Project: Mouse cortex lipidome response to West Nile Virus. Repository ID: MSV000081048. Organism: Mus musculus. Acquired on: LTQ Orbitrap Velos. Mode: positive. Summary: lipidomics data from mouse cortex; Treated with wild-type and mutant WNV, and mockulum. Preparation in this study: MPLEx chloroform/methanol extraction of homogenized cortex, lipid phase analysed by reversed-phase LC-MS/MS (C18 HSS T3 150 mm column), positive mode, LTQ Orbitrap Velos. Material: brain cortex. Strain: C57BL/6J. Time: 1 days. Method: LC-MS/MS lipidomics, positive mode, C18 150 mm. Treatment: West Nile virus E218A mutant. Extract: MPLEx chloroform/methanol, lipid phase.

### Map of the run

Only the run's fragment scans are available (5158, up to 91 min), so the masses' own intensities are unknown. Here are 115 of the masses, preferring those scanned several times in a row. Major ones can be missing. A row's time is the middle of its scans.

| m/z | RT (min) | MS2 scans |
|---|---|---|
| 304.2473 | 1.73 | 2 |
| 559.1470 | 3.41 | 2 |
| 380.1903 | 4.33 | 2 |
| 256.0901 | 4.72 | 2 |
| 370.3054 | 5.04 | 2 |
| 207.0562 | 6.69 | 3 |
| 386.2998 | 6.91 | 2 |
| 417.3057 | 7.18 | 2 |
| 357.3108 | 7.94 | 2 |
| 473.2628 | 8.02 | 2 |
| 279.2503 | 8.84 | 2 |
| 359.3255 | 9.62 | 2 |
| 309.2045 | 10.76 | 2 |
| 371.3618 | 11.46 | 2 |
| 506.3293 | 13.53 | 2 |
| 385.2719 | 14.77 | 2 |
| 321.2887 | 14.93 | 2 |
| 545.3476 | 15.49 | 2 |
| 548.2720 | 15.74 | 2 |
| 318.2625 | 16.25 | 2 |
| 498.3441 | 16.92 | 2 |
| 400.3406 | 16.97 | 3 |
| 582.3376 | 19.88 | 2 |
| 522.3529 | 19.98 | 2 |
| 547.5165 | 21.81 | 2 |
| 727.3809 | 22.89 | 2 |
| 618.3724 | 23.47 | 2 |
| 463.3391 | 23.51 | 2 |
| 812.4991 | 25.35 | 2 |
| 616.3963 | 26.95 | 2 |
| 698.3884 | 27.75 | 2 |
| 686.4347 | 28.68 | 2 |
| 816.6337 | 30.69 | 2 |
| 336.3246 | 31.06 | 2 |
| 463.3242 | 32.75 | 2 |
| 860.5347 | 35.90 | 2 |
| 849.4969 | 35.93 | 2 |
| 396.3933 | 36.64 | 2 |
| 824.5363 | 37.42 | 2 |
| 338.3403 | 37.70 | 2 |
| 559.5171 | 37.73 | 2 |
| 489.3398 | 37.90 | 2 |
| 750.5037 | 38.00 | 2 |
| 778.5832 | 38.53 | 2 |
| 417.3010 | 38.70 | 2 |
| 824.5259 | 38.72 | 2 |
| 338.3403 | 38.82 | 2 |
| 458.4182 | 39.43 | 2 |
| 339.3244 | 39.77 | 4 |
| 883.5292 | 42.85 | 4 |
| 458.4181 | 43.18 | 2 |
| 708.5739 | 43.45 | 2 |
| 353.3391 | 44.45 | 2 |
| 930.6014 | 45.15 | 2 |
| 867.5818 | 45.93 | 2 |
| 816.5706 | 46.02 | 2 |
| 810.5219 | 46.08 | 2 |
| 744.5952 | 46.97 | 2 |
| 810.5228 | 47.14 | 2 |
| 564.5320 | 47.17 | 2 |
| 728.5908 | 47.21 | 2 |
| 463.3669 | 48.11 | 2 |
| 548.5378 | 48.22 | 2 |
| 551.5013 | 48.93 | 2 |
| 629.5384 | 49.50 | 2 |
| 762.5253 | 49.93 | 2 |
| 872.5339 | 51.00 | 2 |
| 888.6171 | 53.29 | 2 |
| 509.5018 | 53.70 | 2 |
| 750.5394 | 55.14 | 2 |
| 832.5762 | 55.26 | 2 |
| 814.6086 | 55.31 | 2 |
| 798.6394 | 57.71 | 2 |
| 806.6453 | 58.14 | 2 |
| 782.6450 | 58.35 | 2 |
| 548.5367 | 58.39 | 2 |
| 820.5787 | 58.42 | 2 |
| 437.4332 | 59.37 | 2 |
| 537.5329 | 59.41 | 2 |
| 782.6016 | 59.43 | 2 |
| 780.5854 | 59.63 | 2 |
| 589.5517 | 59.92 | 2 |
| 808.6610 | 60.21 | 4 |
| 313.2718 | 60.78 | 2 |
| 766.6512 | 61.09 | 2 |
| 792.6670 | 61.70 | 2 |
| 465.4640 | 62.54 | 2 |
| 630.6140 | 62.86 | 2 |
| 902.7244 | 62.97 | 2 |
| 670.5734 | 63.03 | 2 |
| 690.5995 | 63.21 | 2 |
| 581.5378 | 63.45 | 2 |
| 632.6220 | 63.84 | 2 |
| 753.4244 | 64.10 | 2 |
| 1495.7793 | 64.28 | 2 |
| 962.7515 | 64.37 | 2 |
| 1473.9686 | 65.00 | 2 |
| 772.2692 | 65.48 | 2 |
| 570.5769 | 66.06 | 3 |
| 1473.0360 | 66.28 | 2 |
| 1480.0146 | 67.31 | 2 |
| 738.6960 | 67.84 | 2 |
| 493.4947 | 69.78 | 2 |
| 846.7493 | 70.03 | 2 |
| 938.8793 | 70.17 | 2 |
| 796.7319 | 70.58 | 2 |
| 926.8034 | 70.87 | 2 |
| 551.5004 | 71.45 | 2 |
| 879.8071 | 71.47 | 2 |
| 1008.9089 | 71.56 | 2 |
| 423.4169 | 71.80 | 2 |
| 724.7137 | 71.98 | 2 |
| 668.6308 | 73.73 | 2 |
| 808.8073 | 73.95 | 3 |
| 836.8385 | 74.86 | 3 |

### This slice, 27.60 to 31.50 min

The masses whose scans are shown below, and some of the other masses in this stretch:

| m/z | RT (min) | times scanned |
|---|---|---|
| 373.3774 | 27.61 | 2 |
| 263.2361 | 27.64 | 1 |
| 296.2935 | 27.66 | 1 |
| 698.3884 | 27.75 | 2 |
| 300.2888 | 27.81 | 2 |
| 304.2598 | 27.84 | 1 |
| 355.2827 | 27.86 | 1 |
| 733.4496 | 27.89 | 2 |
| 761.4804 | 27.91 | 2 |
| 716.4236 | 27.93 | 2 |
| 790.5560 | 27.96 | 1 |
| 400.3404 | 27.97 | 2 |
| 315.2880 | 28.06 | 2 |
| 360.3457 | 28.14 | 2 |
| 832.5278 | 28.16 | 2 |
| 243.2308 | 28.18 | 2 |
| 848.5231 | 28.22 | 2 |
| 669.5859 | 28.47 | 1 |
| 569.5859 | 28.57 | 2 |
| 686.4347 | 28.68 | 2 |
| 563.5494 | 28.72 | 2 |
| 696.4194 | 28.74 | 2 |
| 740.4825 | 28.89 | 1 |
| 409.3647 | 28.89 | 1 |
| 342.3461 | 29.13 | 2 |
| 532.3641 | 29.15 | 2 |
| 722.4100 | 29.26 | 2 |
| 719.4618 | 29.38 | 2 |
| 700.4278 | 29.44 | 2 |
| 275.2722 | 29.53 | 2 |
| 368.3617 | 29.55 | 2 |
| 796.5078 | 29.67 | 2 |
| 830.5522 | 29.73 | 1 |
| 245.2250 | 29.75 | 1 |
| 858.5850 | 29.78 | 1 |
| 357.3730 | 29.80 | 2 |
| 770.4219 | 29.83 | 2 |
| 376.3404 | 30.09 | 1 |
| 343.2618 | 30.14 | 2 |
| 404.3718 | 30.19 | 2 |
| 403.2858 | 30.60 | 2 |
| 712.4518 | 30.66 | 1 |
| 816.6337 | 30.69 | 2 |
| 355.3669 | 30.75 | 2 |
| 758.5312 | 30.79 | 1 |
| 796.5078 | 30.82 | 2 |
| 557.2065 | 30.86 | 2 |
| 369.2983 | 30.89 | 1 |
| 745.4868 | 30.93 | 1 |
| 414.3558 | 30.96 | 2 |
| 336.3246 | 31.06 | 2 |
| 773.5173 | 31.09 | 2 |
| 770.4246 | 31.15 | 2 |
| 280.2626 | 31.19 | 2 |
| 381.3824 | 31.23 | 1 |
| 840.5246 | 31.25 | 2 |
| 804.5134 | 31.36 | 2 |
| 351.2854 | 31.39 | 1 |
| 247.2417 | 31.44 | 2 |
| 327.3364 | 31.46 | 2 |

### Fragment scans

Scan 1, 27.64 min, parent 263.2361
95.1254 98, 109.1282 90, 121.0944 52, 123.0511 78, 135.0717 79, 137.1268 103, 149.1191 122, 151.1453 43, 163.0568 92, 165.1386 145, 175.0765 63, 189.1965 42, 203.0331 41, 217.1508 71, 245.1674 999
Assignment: The ion is C18H31O+. A better scan would help confirm this. Much of the strong signal is not assigned to this ion.

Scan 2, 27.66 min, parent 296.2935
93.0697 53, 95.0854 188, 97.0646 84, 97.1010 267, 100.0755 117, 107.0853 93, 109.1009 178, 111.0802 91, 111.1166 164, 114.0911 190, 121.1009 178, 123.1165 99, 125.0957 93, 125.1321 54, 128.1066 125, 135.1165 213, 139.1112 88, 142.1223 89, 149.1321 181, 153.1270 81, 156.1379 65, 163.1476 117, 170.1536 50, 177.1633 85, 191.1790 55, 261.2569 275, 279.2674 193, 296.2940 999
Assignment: C19H38NO+; most likely C19H37NO as [M+H]+. No structure assigned. Class: Fatty Acyls.
Peaks: 93.0697 C7H9+; 95.0854 C7H11+; 97.0646 C6H9O+; 97.1010 C7H13+; 100.0755 C5H10NO+; 107.0853 C8H11+; 109.1009 C8H13+; 111.0802 C7H11O+; 111.1166 C8H15+; 114.0911 C6H12NO+; 121.1009 C9H13+; 123.1165 C9H15+; 125.0957 C8H13O+; 125.1321 C9H17+; 128.1066 C7H14NO+; 135.1165 C10H15+; 139.1112 C9H15O+; 142.1223 C8H16NO+; 149.1321 C11H17+; 153.1270 C10H17O+; 156.1379 C9H18NO+; 170.1536 C10H20NO+; 261.2569 C19H33+ (loss of H2O + NH3); 279.2674 C19H35O+ (loss of NH3); 296.2940 precursor

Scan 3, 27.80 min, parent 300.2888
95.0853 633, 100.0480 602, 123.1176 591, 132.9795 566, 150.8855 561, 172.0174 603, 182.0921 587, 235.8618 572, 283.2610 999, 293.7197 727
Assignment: The ion is C18H38NO2+.

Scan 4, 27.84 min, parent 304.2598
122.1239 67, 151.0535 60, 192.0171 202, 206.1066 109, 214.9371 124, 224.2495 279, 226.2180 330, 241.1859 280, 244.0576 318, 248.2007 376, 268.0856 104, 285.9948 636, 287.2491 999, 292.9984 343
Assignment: The ion is C18H35NNaO+. Another ion of the same compound would help confirm this.

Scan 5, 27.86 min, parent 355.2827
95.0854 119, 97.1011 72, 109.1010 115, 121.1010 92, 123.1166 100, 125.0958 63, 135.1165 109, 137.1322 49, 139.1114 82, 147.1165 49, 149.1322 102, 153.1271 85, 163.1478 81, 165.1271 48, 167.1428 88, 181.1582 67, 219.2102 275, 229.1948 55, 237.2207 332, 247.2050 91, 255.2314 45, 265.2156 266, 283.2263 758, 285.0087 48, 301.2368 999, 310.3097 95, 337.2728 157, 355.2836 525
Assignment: The ion is C21H39O4+.
Chance of each structure for C21H38O4 [M+H]+: 0.25 1,6-dioxacyclotricosane-7,23-dione, O=C1CCCCCCCCCCCCCCCC(=O)OCCCCO1; 0.75 not listed
Peaks: 95.0854 C7H11+; 97.1011 C7H13+; 109.1010 C8H13+; 121.1010 C9H13+; 123.1166 C9H15+; 125.0958 C8H13O+; 135.1165 C10H15+; 137.1322 C10H17+; 139.1114 C9H15O+; 147.1165 C11H15+; 149.1322 C11H17+; 153.1271 C10H17O+; 163.1478 C12H19+; 165.1271 C11H17O+; 167.1428 C11H19O+; 181.1582 C12H21O+; 219.2102 C16H27+; 237.2207 C16H29O+; 255.2314 C16H31O2+; 265.2156 C17H29O2+ (loss of C4H10O2); 283.2263 C17H31O3+ (loss of C4H8O); 301.2368 C17H33O4+ (loss of C4H6); 337.2728 C21H37O3+ (loss of H2O); 355.2836 precursor

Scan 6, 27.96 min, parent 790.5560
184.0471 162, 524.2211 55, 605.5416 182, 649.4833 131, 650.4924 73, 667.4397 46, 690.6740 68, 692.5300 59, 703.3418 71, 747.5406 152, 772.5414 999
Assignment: Ion formula probably C42H81NO10P+.

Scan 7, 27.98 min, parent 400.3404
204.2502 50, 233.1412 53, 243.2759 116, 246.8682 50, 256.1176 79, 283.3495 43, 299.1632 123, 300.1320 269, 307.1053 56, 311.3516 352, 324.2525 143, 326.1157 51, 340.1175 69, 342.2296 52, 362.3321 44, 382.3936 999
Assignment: Ion formula probably C23H46NO4+. Much of the strong signal is not assigned to this ion.

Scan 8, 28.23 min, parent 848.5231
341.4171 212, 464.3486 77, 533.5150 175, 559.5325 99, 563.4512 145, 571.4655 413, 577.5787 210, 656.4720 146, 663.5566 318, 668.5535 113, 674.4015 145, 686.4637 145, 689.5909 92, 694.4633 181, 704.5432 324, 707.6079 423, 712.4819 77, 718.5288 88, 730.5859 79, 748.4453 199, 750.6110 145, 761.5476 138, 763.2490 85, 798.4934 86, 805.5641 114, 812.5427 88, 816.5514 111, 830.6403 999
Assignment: Ion formula probably C43H79NO13P+.

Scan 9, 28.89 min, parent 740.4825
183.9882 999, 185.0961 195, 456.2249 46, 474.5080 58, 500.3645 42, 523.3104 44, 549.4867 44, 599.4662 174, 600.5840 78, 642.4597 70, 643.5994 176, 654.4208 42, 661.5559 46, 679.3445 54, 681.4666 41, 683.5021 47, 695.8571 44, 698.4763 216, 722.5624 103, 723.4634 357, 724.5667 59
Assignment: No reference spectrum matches. No formula scored well. Losses from the precursor: C2H2O to 698.4763, C2H8NO4P to 599.4662.

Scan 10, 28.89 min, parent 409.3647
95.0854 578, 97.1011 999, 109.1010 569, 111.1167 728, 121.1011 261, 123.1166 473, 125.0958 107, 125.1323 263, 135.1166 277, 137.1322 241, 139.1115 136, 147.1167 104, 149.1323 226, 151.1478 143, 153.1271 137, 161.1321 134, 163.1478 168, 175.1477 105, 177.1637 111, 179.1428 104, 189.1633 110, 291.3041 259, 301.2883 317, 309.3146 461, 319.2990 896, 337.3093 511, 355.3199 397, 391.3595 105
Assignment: The ion is C26H49O3+.
Peaks: 95.0854 C7H11+; 97.1011 C7H13+; 109.1010 C8H13+; 111.1167 C8H15+; 121.1011 C9H13+; 123.1166 C9H15+; 125.0958 C8H13O+; 125.1323 C9H17+; 135.1166 C10H15+; 137.1322 C10H17+; 139.1115 C9H15O+; 147.1167 C11H15+; 149.1323 C11H17+; 151.1478 C11H19+; 153.1271 C10H17O+; 161.1321 C12H17+; 163.1478 C12H19+; 175.1477 C13H19+; 177.1637 C13H21+; 179.1428 C12H19O+; 189.1633 C14H21+; 291.3041 C21H39+; 309.3146 C21H41O+; 319.2990 C22H39O+ (loss of C4H10O2); 337.3093 C22H41O2+ (loss of C4H8O); 355.3199 C22H43O3+ (loss of C4H6)

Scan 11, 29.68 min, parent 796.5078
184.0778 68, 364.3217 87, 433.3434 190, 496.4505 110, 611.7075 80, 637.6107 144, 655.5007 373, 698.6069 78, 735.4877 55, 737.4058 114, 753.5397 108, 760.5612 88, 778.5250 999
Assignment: Ion formula probably C43H75NO10P+. Much of the strong signal is not assigned to this ion.

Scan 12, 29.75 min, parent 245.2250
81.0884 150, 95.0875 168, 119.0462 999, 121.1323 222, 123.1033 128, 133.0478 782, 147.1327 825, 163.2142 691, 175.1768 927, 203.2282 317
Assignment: Ion formula probably C18H29+. Another ion of the same compound would help confirm this. Much of the strong signal is not assigned to this ion.

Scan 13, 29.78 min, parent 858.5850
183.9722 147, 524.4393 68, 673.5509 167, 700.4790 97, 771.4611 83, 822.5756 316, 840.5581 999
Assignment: Ion formula probably C46H85NO11P+. A better scan would help confirm this.

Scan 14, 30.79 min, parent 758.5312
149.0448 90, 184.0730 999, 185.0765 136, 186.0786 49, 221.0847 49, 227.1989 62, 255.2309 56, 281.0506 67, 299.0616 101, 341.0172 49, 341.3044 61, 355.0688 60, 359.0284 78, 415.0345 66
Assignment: Ion formula probably C41H77NO9P+.
Peaks: 149.0448 C5H9O5+; 184.0730 C5H15NO4P+; 227.1989 C14H27O2+; 255.2309 C16H31O2+; 341.3044 C21H41O3+

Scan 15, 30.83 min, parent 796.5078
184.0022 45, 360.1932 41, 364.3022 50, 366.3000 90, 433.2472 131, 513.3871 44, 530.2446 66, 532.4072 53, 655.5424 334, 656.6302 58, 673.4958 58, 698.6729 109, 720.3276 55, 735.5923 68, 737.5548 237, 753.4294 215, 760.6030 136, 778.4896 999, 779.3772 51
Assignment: Ion formula probably C43H75NO10P+. A better scan would help confirm this.

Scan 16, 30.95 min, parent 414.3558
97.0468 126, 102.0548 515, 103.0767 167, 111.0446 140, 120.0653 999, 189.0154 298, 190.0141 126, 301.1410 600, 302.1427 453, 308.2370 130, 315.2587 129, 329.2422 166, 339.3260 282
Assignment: The ion is C24H48NO4+.

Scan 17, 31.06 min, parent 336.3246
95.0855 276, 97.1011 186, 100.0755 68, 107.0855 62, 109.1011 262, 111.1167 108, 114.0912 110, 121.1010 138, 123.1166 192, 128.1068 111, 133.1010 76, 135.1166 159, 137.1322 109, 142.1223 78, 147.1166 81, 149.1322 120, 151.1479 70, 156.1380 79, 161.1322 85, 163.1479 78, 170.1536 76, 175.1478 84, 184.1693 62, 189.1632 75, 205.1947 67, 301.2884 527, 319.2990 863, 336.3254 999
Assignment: Tentatively the lipid FA 22:2 amide (C22H41NO, [M+H]+).
Peaks: 95.0855 C7H11+; 97.1011 C7H13+; 100.0755 C5H10NO+; 107.0855 C8H11+; 109.1011 C8H13+; 111.1167 C8H15+; 114.0912 C6H12NO+; 121.1010 C9H13+; 123.1166 C9H15+; 128.1068 C7H14NO+; 133.1010 C10H13+; 135.1166 C10H15+; 137.1322 C10H17+; 142.1223 C8H16NO+; 147.1166 C11H15+; 149.1322 C11H17+; 151.1479 C11H19+; 156.1380 C9H18NO+; 161.1322 C12H17+; 163.1479 C12H19+; 170.1536 C10H20NO+; 175.1478 C13H19+; 184.1693 C11H22NO+; 205.1947 C15H25+; 301.2884 C22H37+ (loss of H2O + NH3); 319.2990 C22H39O+ (loss of NH3); 336.3254 precursor

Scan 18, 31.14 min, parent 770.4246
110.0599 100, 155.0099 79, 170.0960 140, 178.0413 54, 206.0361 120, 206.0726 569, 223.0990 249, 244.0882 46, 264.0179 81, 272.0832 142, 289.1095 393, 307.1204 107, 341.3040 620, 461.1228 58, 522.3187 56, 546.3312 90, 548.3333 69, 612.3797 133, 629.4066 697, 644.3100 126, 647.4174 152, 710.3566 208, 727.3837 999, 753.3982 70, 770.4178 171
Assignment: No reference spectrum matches. No formula scored well. Losses from the precursor: C2H8NO4P to 629.4066. Small ions: 170.0960 C12H12N+, 110.0599 C6H8NO+.

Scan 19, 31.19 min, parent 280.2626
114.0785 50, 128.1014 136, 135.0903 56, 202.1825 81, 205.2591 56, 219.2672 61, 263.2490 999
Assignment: The ion is C18H34NO+. A better scan would help confirm this. Much of the strong signal is not assigned to this ion.

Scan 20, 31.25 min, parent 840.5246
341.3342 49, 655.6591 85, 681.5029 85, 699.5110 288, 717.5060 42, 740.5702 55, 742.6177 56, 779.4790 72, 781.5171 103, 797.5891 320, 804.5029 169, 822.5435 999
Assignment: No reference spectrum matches. No formula scored well. Losses from the precursor: 2 H2O to 804.5029, C2H8NO4P to 699.5110.

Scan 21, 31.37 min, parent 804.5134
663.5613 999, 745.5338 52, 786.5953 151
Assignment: Ion formula probably C45H75NO9P+. A better scan would help confirm this.

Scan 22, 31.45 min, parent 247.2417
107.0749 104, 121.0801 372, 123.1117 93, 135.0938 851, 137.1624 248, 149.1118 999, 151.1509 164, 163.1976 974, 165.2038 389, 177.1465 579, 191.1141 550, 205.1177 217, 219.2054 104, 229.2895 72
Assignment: The ion is C18H31+. A better scan would help confirm this. Much of the strong signal is not assigned to this ion.

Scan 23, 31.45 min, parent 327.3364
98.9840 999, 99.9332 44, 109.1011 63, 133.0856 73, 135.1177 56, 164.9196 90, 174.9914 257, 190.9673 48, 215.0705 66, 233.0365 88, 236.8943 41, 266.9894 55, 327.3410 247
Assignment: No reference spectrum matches. No formula scored well. Small ions: 109.1011 C8H13+.

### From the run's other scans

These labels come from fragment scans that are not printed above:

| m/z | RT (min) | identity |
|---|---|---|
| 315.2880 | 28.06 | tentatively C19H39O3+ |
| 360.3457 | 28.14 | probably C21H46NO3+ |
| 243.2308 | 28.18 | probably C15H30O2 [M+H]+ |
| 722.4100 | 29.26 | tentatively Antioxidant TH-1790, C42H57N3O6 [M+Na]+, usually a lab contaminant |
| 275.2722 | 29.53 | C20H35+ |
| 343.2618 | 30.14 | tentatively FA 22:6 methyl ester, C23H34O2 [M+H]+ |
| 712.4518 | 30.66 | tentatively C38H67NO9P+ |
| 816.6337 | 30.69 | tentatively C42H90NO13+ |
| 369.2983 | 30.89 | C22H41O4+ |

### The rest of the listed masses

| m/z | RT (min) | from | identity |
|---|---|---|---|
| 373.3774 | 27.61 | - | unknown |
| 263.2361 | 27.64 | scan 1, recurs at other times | probably C18H31O+ (the spectrum may be mixed) (perhaps background, or a peak's tail) |
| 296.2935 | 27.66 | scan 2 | probably C19H37NO [M+H]+ |
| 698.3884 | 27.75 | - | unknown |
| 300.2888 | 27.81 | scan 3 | probably C18H38NO2+ |
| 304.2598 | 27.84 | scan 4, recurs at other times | probably C18H35NNaO+ (perhaps background, or a peak's tail) |
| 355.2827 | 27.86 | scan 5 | C21H39O4+ |
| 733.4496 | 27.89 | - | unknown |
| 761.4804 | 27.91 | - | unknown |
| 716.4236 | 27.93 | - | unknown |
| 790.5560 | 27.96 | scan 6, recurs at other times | tentatively C42H81NO10P+ (perhaps background, or a peak's tail) |
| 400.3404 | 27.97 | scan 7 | tentatively C23H46NO4+ (the spectrum may be mixed) |
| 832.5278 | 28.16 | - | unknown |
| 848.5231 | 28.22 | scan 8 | tentatively C43H79NO13P+ |
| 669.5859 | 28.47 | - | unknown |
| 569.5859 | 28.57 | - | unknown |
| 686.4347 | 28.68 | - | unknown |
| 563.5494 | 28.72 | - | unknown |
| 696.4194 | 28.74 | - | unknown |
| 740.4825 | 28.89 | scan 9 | unknown |
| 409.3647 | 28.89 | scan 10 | C26H49O3+ |
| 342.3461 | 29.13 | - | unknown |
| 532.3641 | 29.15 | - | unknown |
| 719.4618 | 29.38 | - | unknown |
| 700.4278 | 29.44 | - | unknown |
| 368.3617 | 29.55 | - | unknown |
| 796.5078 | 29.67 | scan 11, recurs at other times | tentatively C43H75NO10P+ (the spectrum may be mixed) (perhaps background, or a peak's tail) |
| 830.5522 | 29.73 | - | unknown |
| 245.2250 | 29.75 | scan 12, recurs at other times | tentatively C18H29+ (the spectrum may be mixed) (perhaps background, or a peak's tail) |
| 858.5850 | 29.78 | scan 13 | tentatively C46H85NO11P+ |
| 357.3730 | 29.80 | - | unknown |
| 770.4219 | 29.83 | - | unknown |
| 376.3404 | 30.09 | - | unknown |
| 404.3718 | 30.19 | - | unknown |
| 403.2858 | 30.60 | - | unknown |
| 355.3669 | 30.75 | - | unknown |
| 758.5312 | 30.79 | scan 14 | tentatively C41H77NO9P+ |
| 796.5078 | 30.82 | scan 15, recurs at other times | tentatively C43H75NO10P+ (perhaps background, or a peak's tail) |
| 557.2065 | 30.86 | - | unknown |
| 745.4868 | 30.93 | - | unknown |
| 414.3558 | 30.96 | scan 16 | probably C24H48NO4+ |
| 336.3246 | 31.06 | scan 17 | tentatively FA 22:2 amide, C22H41NO [M+H]+, usually a lab contaminant |
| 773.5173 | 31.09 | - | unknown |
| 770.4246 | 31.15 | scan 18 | unknown |
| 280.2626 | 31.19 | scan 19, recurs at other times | probably C18H34NO+ (the spectrum may be mixed) (perhaps background, or a peak's tail) |
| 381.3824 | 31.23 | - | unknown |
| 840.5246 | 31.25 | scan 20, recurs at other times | unknown (perhaps background, or a peak's tail) |
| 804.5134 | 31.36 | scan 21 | tentatively C45H75NO9P+ |
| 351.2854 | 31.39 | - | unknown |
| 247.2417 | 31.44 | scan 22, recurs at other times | probably C18H31+ (the spectrum may be mixed) (perhaps background, or a peak's tail) |
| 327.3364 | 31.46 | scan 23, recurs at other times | unknown (perhaps background, or a peak's tail) |